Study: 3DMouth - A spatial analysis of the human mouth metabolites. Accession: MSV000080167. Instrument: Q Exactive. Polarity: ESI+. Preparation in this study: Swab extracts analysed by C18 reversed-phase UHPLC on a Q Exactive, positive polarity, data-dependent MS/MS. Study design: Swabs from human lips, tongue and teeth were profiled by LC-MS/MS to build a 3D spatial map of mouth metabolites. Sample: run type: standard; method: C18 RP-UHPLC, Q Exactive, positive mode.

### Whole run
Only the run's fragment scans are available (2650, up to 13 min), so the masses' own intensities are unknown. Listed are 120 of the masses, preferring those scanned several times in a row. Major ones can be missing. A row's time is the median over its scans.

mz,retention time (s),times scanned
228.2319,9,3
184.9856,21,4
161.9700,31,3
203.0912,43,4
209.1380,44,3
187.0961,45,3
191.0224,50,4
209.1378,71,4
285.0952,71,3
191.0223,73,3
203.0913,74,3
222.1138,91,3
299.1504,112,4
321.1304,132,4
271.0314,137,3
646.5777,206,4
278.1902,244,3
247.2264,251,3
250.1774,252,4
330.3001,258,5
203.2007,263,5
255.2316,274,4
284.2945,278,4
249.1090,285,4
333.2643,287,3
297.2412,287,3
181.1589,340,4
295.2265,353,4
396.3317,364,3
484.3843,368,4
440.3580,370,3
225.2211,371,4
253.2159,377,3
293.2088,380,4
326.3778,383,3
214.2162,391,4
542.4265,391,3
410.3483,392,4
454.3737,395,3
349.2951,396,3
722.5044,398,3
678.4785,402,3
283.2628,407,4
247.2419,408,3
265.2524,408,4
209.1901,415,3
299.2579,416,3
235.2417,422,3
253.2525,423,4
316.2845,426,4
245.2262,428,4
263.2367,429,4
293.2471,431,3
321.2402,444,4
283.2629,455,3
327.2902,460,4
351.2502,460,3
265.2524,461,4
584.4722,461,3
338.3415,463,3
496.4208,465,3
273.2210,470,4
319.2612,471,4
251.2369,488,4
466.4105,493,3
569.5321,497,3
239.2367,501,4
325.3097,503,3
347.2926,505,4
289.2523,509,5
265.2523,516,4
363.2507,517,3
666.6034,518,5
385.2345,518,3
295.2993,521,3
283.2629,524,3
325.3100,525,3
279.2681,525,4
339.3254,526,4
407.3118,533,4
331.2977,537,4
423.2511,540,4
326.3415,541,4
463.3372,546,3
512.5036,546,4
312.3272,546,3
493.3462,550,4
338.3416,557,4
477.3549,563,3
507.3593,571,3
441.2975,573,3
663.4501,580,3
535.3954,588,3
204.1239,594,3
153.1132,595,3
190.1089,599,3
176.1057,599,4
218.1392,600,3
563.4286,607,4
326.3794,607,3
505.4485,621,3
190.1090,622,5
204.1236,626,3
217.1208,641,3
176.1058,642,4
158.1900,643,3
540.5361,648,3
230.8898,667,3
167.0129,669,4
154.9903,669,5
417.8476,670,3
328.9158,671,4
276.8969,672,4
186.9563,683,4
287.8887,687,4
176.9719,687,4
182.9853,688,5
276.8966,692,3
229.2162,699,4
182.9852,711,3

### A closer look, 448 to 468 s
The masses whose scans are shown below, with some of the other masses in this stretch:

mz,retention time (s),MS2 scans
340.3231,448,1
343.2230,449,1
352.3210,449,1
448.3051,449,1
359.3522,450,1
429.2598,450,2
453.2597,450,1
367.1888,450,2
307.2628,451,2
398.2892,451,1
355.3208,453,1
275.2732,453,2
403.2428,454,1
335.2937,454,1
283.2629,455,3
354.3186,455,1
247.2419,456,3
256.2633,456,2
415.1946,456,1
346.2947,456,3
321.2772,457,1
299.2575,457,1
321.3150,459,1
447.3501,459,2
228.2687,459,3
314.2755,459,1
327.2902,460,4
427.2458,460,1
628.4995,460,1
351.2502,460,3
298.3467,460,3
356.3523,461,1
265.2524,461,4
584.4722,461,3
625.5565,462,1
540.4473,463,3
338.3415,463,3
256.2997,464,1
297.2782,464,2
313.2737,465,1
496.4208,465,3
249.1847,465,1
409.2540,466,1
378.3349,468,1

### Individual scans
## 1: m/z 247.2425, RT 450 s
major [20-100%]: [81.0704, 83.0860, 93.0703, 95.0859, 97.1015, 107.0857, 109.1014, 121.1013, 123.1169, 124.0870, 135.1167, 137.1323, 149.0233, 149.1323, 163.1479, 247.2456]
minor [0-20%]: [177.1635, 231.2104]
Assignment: Ranked ion formulas (unconfirmed): C18H31+, score 0.61. Under C18H31+: assigned ions: 231.2104 C17H27+, 177.1635 C13H21+, 163.1479 C12H19+, 149.1323 C11H17+, 137.1323 C10H17+, 135.1167 C10H15+, 121.1013 C9H13+, 109.1014 C8H13+, 107.0857 C8H11+, 97.1015 C7H13+, 95.0859 C7H11+, 93.0703 C7H9+, 83.0860 C6H11+, 81.0704 C6H9+.

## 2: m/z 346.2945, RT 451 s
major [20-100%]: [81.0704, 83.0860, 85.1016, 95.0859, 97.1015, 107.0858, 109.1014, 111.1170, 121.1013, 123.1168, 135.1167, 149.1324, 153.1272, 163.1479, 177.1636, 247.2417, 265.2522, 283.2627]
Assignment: Likely formula C19H36O4 ([M+NH4]+, ion C19H40NO4+).
Annotated peaks: 81.0704: C6H9+; 83.0860: C6H11+; 85.1016: C6H13+; 95.0859: C7H11+; 97.1015: C7H13+; 107.0858: C8H11+; 109.1014: C8H13+; 111.1170: C8H15+; 121.1013: C9H13+; 135.1167: C10H15+; 149.1324: C11H17+; 153.1272: C10H17O+; 163.1479: C12H19+; 177.1636: C13H21+; 247.2417: C18H31+; 265.2522: C18H33O+; 283.2627: C18H35O2+ loss of CH5NO2

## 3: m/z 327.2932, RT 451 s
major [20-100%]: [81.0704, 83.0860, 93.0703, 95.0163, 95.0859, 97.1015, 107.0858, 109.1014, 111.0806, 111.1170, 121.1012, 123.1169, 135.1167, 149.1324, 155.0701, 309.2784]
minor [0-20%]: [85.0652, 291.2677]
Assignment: By mass alone: 121.1012 C9H13+, 111.1170 C8H15+, 111.0806 C7H11O+, 109.1014 C8H13+, 107.0858 C8H11+, 97.1015 C7H13+, 95.0859 C7H11+, 93.0703 C7H9+, 85.0652 C5H9O+, 83.0860 C6H11+, 81.0704 C6H9+.

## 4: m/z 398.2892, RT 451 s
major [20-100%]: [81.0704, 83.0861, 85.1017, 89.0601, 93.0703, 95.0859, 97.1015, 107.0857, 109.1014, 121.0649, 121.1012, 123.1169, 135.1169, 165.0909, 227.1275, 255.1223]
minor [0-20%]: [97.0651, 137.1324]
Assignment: Tentative composition C22H40NO5+.
Annotated peaks: 81.0704: C6H9+; 83.0861: C6H11+; 85.1017: C6H13+; 93.0703: C7H9+; 95.0859: C7H11+; 97.0651: C6H9O+; 97.1015: C7H13+; 107.0857: C8H11+; 109.1014: C8H13+; 121.0649: C8H9O+; 121.1012: C9H13+; 135.1169: C10H15+; 137.1324: C10H17+; 165.0909: C10H13O2+; 227.1275: C12H19O4+ loss of C10H21NO; 255.1223: C13H19O5+ loss of C9H21N

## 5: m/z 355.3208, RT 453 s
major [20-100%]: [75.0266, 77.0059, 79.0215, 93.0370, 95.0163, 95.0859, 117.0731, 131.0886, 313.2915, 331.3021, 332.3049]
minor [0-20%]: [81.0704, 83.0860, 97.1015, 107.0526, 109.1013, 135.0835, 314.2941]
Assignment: By mass alone: 109.1013 C8H13+, 97.1015 C7H13+, 95.0859 C7H11+, 83.0860 C6H11+, 81.0704 C6H9+.

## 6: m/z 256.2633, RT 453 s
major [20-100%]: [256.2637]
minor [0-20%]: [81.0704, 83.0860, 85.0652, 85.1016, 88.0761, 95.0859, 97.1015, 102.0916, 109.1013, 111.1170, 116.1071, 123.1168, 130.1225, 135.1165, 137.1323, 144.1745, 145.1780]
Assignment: Likely formula C16H33NO ([M+H]+, ion C16H34NO+).
Annotated peaks: 81.0704: C6H9+; 83.0860: C6H11+ loss of C10H23NO; 85.0652: C5H9O+ loss of C11H25N; 85.1016: C6H13+ loss of C10H21NO; 88.0761: C4H10NO+ loss of C12H24; 95.0859: C7H11+; 97.1015: C7H13+ loss of C9H21NO; 102.0916: C5H12NO+ loss of C11H22; 109.1013: C8H13+; 111.1170: C8H15+ loss of C8H19NO; 116.1071: C6H14NO+ loss of C10H20; 130.1225: C7H16NO+ loss of C9H18; 135.1165: C10H15+; 137.1323: C10H17+; 144.1745: C9H22N+ loss of C7H12O; 256.2637: precursor
Chance of each structure for C16H33NO [M+H]+: Palmitamide, CCCCCCCCCCCCCCCC(N)=O: 0.29; not listed: 0.71

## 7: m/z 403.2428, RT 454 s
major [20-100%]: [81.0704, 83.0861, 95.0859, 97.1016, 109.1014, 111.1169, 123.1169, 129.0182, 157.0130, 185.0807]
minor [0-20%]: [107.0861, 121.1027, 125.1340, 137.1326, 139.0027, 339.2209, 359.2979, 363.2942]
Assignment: By mass alone: 137.1326 C10H17+, 111.1169 C8H15+, 109.1014 C8H13+, 107.0861 C8H11+, 97.1016 C7H13+, 95.0859 C7H11+, 83.0861 C6H11+, 81.0704 C6H9+.

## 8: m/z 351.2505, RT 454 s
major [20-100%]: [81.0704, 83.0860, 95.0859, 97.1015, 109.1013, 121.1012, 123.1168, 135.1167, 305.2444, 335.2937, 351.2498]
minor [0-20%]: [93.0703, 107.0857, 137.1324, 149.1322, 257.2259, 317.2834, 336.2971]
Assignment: Comes out with scan 2, and the two masses fit one molecule, C19H36O4, as [M+NH4]+ there and [M+Na]+ here. So this ion is probably C19H36NaO4+.
Annotated peaks: 81.0704: C6H9+; 83.0860: C6H11+; 93.0703: C7H9+; 95.0859: C7H11+; 97.1015: C7H13+; 107.0857: C8H11+; 109.1013: C8H13+; 121.1012: C9H13+; 135.1167: C10H15+; 137.1324: C10H17+; 149.1322: C11H17+; 257.2259: C19H29+; 305.2444: C18H34NaO2+ loss of CH2O2; 351.2498: precursor

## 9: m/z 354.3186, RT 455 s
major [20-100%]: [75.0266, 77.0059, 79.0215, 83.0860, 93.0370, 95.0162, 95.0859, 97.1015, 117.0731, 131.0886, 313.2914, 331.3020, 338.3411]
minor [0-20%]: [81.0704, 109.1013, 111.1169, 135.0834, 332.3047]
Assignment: By mass alone: 111.1169 C8H15+, 109.1013 C8H13+, 97.1015 C7H13+, 95.0859 C7H11+, 83.0860 C6H11+, 81.0704 C6H9+.

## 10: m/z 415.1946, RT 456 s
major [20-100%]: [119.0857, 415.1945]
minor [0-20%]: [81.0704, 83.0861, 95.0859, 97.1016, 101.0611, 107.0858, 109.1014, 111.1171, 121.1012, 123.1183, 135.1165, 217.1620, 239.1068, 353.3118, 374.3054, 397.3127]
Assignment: By mass alone: 135.1165 C10H15+, 121.1012 C9H13+, 119.0857 C9H11+, 111.1171 C8H15+, 109.1014 C8H13+, 107.0858 C8H11+, 97.1016 C7H13+, 95.0859 C7H11+, 83.0861 C6H11+, 81.0704 C6H9+. Ranked ion formulas (unconfirmed): C24H31O4S+, score 0.09.

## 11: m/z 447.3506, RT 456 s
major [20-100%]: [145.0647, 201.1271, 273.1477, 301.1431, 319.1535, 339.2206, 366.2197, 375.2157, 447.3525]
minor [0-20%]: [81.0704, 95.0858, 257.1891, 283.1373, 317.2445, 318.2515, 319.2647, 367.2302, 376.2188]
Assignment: By mass alone: 95.0858 C7H11+, 81.0704 C6H9+.

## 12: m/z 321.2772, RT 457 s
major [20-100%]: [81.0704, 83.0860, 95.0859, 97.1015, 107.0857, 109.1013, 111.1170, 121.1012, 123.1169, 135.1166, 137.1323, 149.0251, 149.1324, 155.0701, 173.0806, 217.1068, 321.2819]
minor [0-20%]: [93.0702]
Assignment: By mass alone: 149.1324 C11H17+, 137.1323 C10H17+, 135.1166 C10H15+, 121.1012 C9H13+, 111.1170 C8H15+, 109.1013 C8H13+, 107.0857 C8H11+, 97.1015 C7H13+, 95.0859 C7H11+, 93.0702 C7H9+, 83.0860 C6H11+, 81.0704 C6H9+.

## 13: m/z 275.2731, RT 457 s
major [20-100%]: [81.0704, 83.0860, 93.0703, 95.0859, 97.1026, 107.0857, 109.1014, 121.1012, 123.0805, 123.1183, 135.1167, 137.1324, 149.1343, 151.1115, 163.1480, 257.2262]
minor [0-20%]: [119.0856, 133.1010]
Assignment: Ion formula C20H35+; adduct and structure open.
Annotated peaks: 81.0704: C6H9+ loss of C14H26; 83.0860: C6H11+ loss of C14H24; 93.0703: C7H9+ loss of C13H26; 95.0859: C7H11+ loss of C13H24; 107.0857: C8H11+ loss of C12H24; 109.1014: C8H13+ loss of C12H22; 119.0856: C9H11+ loss of C11H24; 121.1012: C9H13+ loss of C11H22; 133.1010: C10H13+ loss of C10H22; 135.1167: C10H15+ loss of C10H20; 137.1324: C10H17+ loss of C10H18; 163.1480: C12H19+ loss of C8H16

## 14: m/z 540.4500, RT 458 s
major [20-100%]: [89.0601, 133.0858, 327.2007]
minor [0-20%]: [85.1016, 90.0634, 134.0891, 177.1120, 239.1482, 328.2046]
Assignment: By mass alone: 133.0858 C6H13O3+, 89.0601 C4H9O2+.

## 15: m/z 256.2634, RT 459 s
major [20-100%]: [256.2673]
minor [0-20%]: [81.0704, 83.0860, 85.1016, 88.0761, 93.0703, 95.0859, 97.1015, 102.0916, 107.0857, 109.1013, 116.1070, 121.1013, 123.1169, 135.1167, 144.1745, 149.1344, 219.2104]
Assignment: Ranked ion formulas (unconfirmed): C16H34NO+, score 0.88. The first would be C16H33NO as [M+H]+. Under C16H34NO+: assigned product ions: 144.1745 C9H22N+, 135.1167 C10H15+, 121.1013 C9H13+, 116.1070 C6H14NO+, 109.1013 C8H13+, 107.0857 C8H11+, 102.0916 C5H12NO+, 97.1015 C7H13+, 95.0859 C7H11+, 93.0703 C7H9+, 88.0761 C4H10NO+, 85.1016 C6H13+, 83.0860 C6H11+, 81.0704 C6H9+. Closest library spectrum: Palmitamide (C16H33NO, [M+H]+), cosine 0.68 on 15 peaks; too weak to name it. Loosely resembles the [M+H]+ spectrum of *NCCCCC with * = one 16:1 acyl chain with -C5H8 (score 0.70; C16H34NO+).

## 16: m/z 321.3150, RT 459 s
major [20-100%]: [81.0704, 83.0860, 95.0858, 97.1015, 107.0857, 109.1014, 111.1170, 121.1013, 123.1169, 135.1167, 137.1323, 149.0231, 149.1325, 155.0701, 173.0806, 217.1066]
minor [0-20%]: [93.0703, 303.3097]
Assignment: By mass alone: 149.1325 C11H17+, 137.1323 C10H17+, 135.1167 C10H15+, 121.1013 C9H13+, 111.1170 C8H15+, 109.1014 C8H13+, 107.0857 C8H11+, 97.1015 C7H13+, 95.0858 C7H11+, 93.0703 C7H9+, 83.0860 C6H11+, 81.0704 C6H9+.

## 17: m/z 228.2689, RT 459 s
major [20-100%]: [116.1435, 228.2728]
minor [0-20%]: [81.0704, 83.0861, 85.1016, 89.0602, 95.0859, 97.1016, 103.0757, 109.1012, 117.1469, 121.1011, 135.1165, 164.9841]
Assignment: Ranked ion formulas (unconfirmed): C15H34N+, score 0.56. The first would be C15H33N as [M+H]+. Under C15H34N+: fragments: 116.1435 C7H18N+, 97.1016 C7H13+, 85.1016 C6H13+, 83.0861 C6H11+.

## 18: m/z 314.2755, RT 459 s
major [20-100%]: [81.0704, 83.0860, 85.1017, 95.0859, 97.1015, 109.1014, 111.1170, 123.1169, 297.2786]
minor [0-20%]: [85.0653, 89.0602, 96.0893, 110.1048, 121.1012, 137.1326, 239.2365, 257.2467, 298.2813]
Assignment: By mass alone: 111.1170 C8H15+, 109.1014 C8H13+, 97.1015 C7H13+, 95.0859 C7H11+, 89.0602 C4H9O2+, 85.1017 C6H13+, 85.0653 C5H9O+, 83.0860 C6H11+, 81.0704 C6H9+.

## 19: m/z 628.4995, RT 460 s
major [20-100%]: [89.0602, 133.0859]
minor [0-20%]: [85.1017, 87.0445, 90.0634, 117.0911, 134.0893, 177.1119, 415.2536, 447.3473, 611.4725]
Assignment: Level 3: related to the [M+NH4]+ ion of Polidocanol, CCCCCCCCCCCCOCCOCCOCCOCCOCCOCCOCCOCCOCCO, with +C2H4 (+28.0313 Da). Likely C32H66O10, observed as [M+NH4]+. Most simply C2H4 more (chain two carbons longer, or two methyls), position undetermined. The formula is firmer than the structure.
Annotated peaks: 85.1017: C6H13+; 87.0445: C4H7O2+; 89.0602: C4H9O2+; 117.0911: C6H13O2+; 133.0859: C6H13O3+; 177.1119: C8H17O4+; 415.2536: C18H39O10+; 611.4725: C32H67O10+ loss of NH3

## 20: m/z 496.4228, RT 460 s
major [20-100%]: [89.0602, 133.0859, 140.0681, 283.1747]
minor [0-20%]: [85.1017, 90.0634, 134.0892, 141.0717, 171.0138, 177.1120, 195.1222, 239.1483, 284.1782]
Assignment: Likely formula C26H54O7 ([M+NH4]+, ion C26H58NO7+).
Annotated peaks: 85.1017: C6H13+; 195.1222: C8H19O5+; 283.1747: C12H27O7+

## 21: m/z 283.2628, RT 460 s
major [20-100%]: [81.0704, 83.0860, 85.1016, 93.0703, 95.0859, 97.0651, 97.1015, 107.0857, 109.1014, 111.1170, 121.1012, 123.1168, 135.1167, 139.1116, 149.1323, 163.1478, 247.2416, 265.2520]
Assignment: Tentative: FA 18:1 (C18H34O2, [M+H]+).
Annotated peaks: 95.0859: C7H11+ loss of C11H24O2; 97.0651: C6H9O+ loss of C12H26O; 97.1015: C7H13+ loss of C11H22O2; 107.0857: C8H11+; 109.1014: C8H13+ loss of C10H22O2; 111.1170: C8H15+ loss of C10H20O2; 121.1012: C9H13+; 135.1167: C10H15+; 139.1116: C9H15O+ loss of C9H20O; 149.1323: C11H17+; 247.2416: C18H31+ loss of 2 H2O; 265.2520: C18H33O+ loss of H2O

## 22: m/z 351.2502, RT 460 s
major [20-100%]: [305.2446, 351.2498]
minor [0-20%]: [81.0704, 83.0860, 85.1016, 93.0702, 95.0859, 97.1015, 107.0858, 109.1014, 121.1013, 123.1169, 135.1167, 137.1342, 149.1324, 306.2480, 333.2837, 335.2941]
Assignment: Comes out with scan 2, and together they fit one molecule, C19H36O4, as [M+NH4]+ there and [M+Na]+ here. The ion is then C19H36NaO4+.
Annotated peaks: 81.0704: C6H9+; 83.0860: C6H11+; 85.1016: C6H13+; 93.0702: C7H9+; 95.0859: C7H11+; 97.1015: C7H13+; 107.0858: C8H11+; 109.1014: C8H13+; 121.1013: C9H13+; 135.1167: C10H15+; 149.1324: C11H17+; 305.2446: C18H34NaO2+ loss of CH2O2; 351.2498: precursor

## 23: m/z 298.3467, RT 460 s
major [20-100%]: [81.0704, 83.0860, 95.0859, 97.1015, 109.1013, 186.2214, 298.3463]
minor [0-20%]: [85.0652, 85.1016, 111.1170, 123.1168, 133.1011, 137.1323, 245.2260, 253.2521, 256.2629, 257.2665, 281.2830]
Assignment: Tentative composition C20H44N+.

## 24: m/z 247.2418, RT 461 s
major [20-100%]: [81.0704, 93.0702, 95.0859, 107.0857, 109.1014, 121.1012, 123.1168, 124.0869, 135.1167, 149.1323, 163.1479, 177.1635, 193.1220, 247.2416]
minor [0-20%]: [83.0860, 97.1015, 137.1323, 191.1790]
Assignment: Elutes with scan 21, and together they fit one molecule, C18H34O2, as [M+H]+ there and [M+H-2H2O]+ here. So this ion is probably C18H31+.
Annotated peaks: 81.0704: C6H9+ loss of C12H22; 83.0860: C6H11+ loss of C12H20; 93.0702: C7H9+ loss of C11H22; 95.0859: C7H11+ loss of C11H20; 97.1015: C7H13+ loss of C11H18; 107.0857: C8H11+ loss of C10H20; 109.1014: C8H13+ loss of C10H18; 121.1012: C9H13+ loss of C9H18; 135.1167: C10H15+ loss of C8H16; 137.1323: C10H17+ loss of C8H14; 149.1323: C11H17+ loss of C7H14; 163.1479: C12H19+ loss of C6H12; 177.1635: C13H21+ loss of C5H10; 191.1790: C14H23+ loss of C4H8; 247.2416: precursor

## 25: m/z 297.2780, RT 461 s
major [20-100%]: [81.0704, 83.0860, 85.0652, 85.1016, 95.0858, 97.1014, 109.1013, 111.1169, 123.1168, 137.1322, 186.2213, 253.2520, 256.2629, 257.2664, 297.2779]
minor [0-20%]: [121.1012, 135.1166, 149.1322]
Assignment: Tentative composition C19H37O2+.
Annotated peaks: 81.0704: C6H9+; 83.0860: C6H11+; 85.0652: C5H9O+; 85.1016: C6H13+; 95.0858: C7H11+; 97.1014: C7H13+; 109.1013: C8H13+ loss of C11H24O2; 111.1169: C8H15+ loss of C11H22O2; 121.1012: C9H13+; 135.1166: C10H15+; 137.1322: C10H17+ loss of C9H20O2; 149.1322: C11H17+; 253.2520: C17H33O+ loss of C2H4O; 297.2779: precursor

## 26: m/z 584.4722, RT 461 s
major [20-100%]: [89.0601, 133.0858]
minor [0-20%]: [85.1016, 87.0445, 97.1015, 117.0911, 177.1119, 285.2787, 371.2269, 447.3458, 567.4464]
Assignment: Tentatively CCCCCCCCCCCCCCOCCOCCOCCOCCOCCOCCOCCOCCO or a related isomer (C30H62O9, [M+NH4]+).
Annotated peaks: 85.1016: C6H13+; 87.0445: C4H7O2+; 89.0601: C4H9O2+; 97.1015: C7H13+; 117.0911: C6H13O2+; 133.0858: C6H13O3+; 177.1119: C8H17O4+; 285.2787: C18H37O2+; 371.2269: C16H35O9+; 567.4464: C30H63O9+ loss of NH3

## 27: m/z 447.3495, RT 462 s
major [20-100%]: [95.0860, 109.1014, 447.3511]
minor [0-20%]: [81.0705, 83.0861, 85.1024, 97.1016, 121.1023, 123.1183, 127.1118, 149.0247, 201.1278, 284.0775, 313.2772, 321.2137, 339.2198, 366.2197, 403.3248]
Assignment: By mass alone: 127.1118 C8H15O+, 109.1014 C8H13+, 97.1016 C7H13+, 95.0860 C7H11+, 83.0861 C6H11+, 81.0705 C6H9+.

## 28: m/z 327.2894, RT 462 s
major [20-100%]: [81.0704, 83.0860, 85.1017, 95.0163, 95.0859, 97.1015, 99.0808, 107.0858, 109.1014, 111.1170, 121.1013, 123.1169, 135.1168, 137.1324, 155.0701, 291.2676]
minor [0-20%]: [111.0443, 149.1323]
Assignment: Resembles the [M+H]+ spectrum of Lactobacillic acid (CCCCCCC1CC1CCCCCCCCCC(=O)O, m/z 297.2788); the precursor differs by +CH2O. Ion C20H39O3+, neutral C20H38O3. Treat the relationship as a lead only.
Annotated peaks: 81.0704: C6H9+; 83.0860: C6H11+; 85.1017: C6H13+; 95.0859: C7H11+; 97.1015: C7H13+; 107.0858: C8H11+; 109.1014: C8H13+; 111.1170: C8H15+; 121.1013: C9H13+; 135.1168: C10H15+; 137.1324: C10H17+ loss of C10H22O3; 149.1323: C11H17+; 291.2676: C20H35O+ loss of 2 H2O

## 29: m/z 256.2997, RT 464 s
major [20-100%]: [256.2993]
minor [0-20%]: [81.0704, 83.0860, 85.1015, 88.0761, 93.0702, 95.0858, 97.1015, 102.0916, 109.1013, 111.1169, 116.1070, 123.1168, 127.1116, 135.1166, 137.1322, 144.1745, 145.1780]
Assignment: Ion formula C17H38N+; adduct and structure open. This scan alone may not settle the call.

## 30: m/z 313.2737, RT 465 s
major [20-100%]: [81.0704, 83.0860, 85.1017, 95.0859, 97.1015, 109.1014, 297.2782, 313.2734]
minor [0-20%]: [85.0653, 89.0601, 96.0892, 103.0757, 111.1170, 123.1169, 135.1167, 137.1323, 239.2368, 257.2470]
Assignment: Ion formula C19H37O3+; adduct and structure open.
Annotated peaks: 81.0704: C6H9+; 83.0860: C6H11+; 85.0653: C5H9O+; 85.1017: C6H13+; 95.0859: C7H11+; 97.1015: C7H13+; 103.0757: C5H11O2+; 109.1014: C8H13+; 111.1170: C8H15+; 135.1167: C10H15+; 137.1323: C10H17+ loss of C9H20O3; 239.2368: C16H31O+ loss of C3H6O2; 257.2470: C16H33O2+ loss of C3H4O; 313.2734: precursor

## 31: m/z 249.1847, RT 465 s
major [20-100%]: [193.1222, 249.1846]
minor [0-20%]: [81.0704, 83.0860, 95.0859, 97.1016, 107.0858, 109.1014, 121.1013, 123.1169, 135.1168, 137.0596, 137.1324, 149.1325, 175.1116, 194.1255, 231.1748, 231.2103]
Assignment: Likely formula C16H24O2 ([M+H]+, ion C16H25O2+).
Annotated peaks: 81.0704: C6H9+ loss of C10H16O2; 83.0860: C6H11+ loss of C10H14O2; 95.0859: C7H11+ loss of C9H14O2; 97.1016: C7H13+ loss of C9H12O2; 107.0858: C8H11+ loss of C8H14O2; 109.1014: C8H13+ loss of C8H12O2; 121.1013: C9H13+ loss of C7H12O2; 135.1168: C10H15+ loss of C6H10O2; 137.0596: C8H9O2+ loss of C8H16; 137.1324: C10H17+ loss of C6H8O2; 149.1325: C11H17+ loss of C5H8O2; 175.1116: C12H15O+ loss of C4H10O; 193.1222: C12H17O2+ loss of C4H8; 231.1748: C16H23O+ loss of H2O; 249.1846: precursor
Chance of each structure for C16H24O2 [M+H]+: 3',5'-Bis(tert-butyl)-4'-hydroxyacetophenone, CC(=O)c1cc(C(C)(C)C)c(O)c(C(C)(C)C)c1: 0.13; not listed: 0.87

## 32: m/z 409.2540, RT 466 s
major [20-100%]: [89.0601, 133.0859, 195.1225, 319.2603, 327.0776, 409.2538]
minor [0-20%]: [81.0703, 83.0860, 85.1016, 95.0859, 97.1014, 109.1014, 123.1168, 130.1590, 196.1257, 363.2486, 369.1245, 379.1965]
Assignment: Losses from the precursor: CH2O2 to 363.2486. Ranked ion formulas (unconfirmed): C18H37N2O8+, score 0.66. The first would be C18H36N2O8 as [M+H]+. Under C18H37N2O8+: assigned ions: 363.2486 C17H35N2O6+, 319.2603 C16H35N2O4+, 195.1225 C8H19O5+, 133.0859 C6H13O3+, 130.1590 C8H20N+, 109.1014 C8H13+, 97.1014 C7H13+, 95.0859 C7H11+, 89.0601 C4H9O2+, 85.1016 C6H13+, 83.0860 C6H11+, 81.0703 C6H9+.

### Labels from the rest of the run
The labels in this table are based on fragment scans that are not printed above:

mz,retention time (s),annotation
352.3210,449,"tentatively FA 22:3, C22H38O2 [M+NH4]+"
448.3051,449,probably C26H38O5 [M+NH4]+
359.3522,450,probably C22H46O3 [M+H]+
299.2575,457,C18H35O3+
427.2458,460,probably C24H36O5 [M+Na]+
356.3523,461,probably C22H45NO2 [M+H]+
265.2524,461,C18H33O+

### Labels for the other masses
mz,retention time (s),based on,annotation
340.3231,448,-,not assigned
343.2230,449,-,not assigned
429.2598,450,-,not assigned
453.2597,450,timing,probably [M+Na]+ of the molecule that gives 448.3051 (C26H38O5)
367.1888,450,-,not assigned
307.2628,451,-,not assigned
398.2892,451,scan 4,tentatively C22H40NO5+
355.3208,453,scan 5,not assigned
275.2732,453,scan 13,C20H35+
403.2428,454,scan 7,not assigned
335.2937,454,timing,probably [M+H]+ of the molecule that gives 352.3210 (tentatively FA 22:3)
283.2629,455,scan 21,"tentatively FA 18:1 or an isomer, C18H34O2 [M+H]+"
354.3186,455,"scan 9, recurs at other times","not assigned (perhaps background, or a peak's tail)"
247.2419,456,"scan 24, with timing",probably [M+H-2H2O]+ of the molecule that gives 283.2629 (tentatively FA 18:1 or an isomer)
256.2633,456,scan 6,probably C16H33NO [M+H]+
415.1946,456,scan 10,not assigned
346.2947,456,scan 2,probably C19H36O4 [M+NH4]+
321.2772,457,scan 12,not assigned
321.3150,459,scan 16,not assigned
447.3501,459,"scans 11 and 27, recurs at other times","not assigned (perhaps background, or a peak's tail)"
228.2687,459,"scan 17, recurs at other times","not assigned (perhaps background, or a peak's tail)"
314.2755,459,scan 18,not assigned
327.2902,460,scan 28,probably C20H38O3 [M+H]+
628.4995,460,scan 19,"probably C32H66O10 [M+NH4]+, in a PEG-type series, so probably a contaminant"
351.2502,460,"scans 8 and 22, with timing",probably [M+Na]+ of the molecule that gives 346.2947 (C19H36O4)
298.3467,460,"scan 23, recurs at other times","tentatively C20H44N+ (perhaps background, or a peak's tail)"
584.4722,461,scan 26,"tentatively CCCCCCCCCCCCCCOCCOCCOCCOCCOCCOCCOCCOCCO or an isomer, C30H62O9 [M+NH4]+, usually a lab contaminant"
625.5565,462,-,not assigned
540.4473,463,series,"probably an ethoxylated polymer, one of a series with steps of C2H4O"
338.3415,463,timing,probably [M+H-H2O]+ of the molecule that gives 356.3523 (C22H45NO2)
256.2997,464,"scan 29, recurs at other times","probably C17H38N+ (perhaps background, or a peak's tail)"
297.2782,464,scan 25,tentatively C19H37O2+
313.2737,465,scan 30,C19H37O3+
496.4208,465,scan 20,"probably C26H54O7 [M+NH4]+, in a PEG-type series, so probably a contaminant"
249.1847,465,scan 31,probably C16H24O2 [M+H]+
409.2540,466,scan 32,not assigned
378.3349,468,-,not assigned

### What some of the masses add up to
- At 449 s, 2 masses probably come from one molecule, tentatively FA 22:3 (C22H38O2): 352.3210 [M+NH4]+ and 335.2937 [M+H]+.
- At 449 s, 2 masses probably come from one molecule, C26H38O5: 448.3051 [M+NH4]+ and 453.2597 [M+Na]+.
- At 455 s, 2 masses probably come from one molecule, tentatively FA 18:1 or an isomer (C18H34O2): 283.2629 [M+H]+ and 247.2419 [M+H-2H2O]+.
- At 456 s, 2 masses probably come from one molecule, C19H36O4: 346.2947 [M+NH4]+ and 351.2502 [M+Na]+.
- At 461 s, 2 masses probably come from one molecule, C22H45NO2: 356.3523 [M+H]+ and 338.3415 [M+H-H2O]+.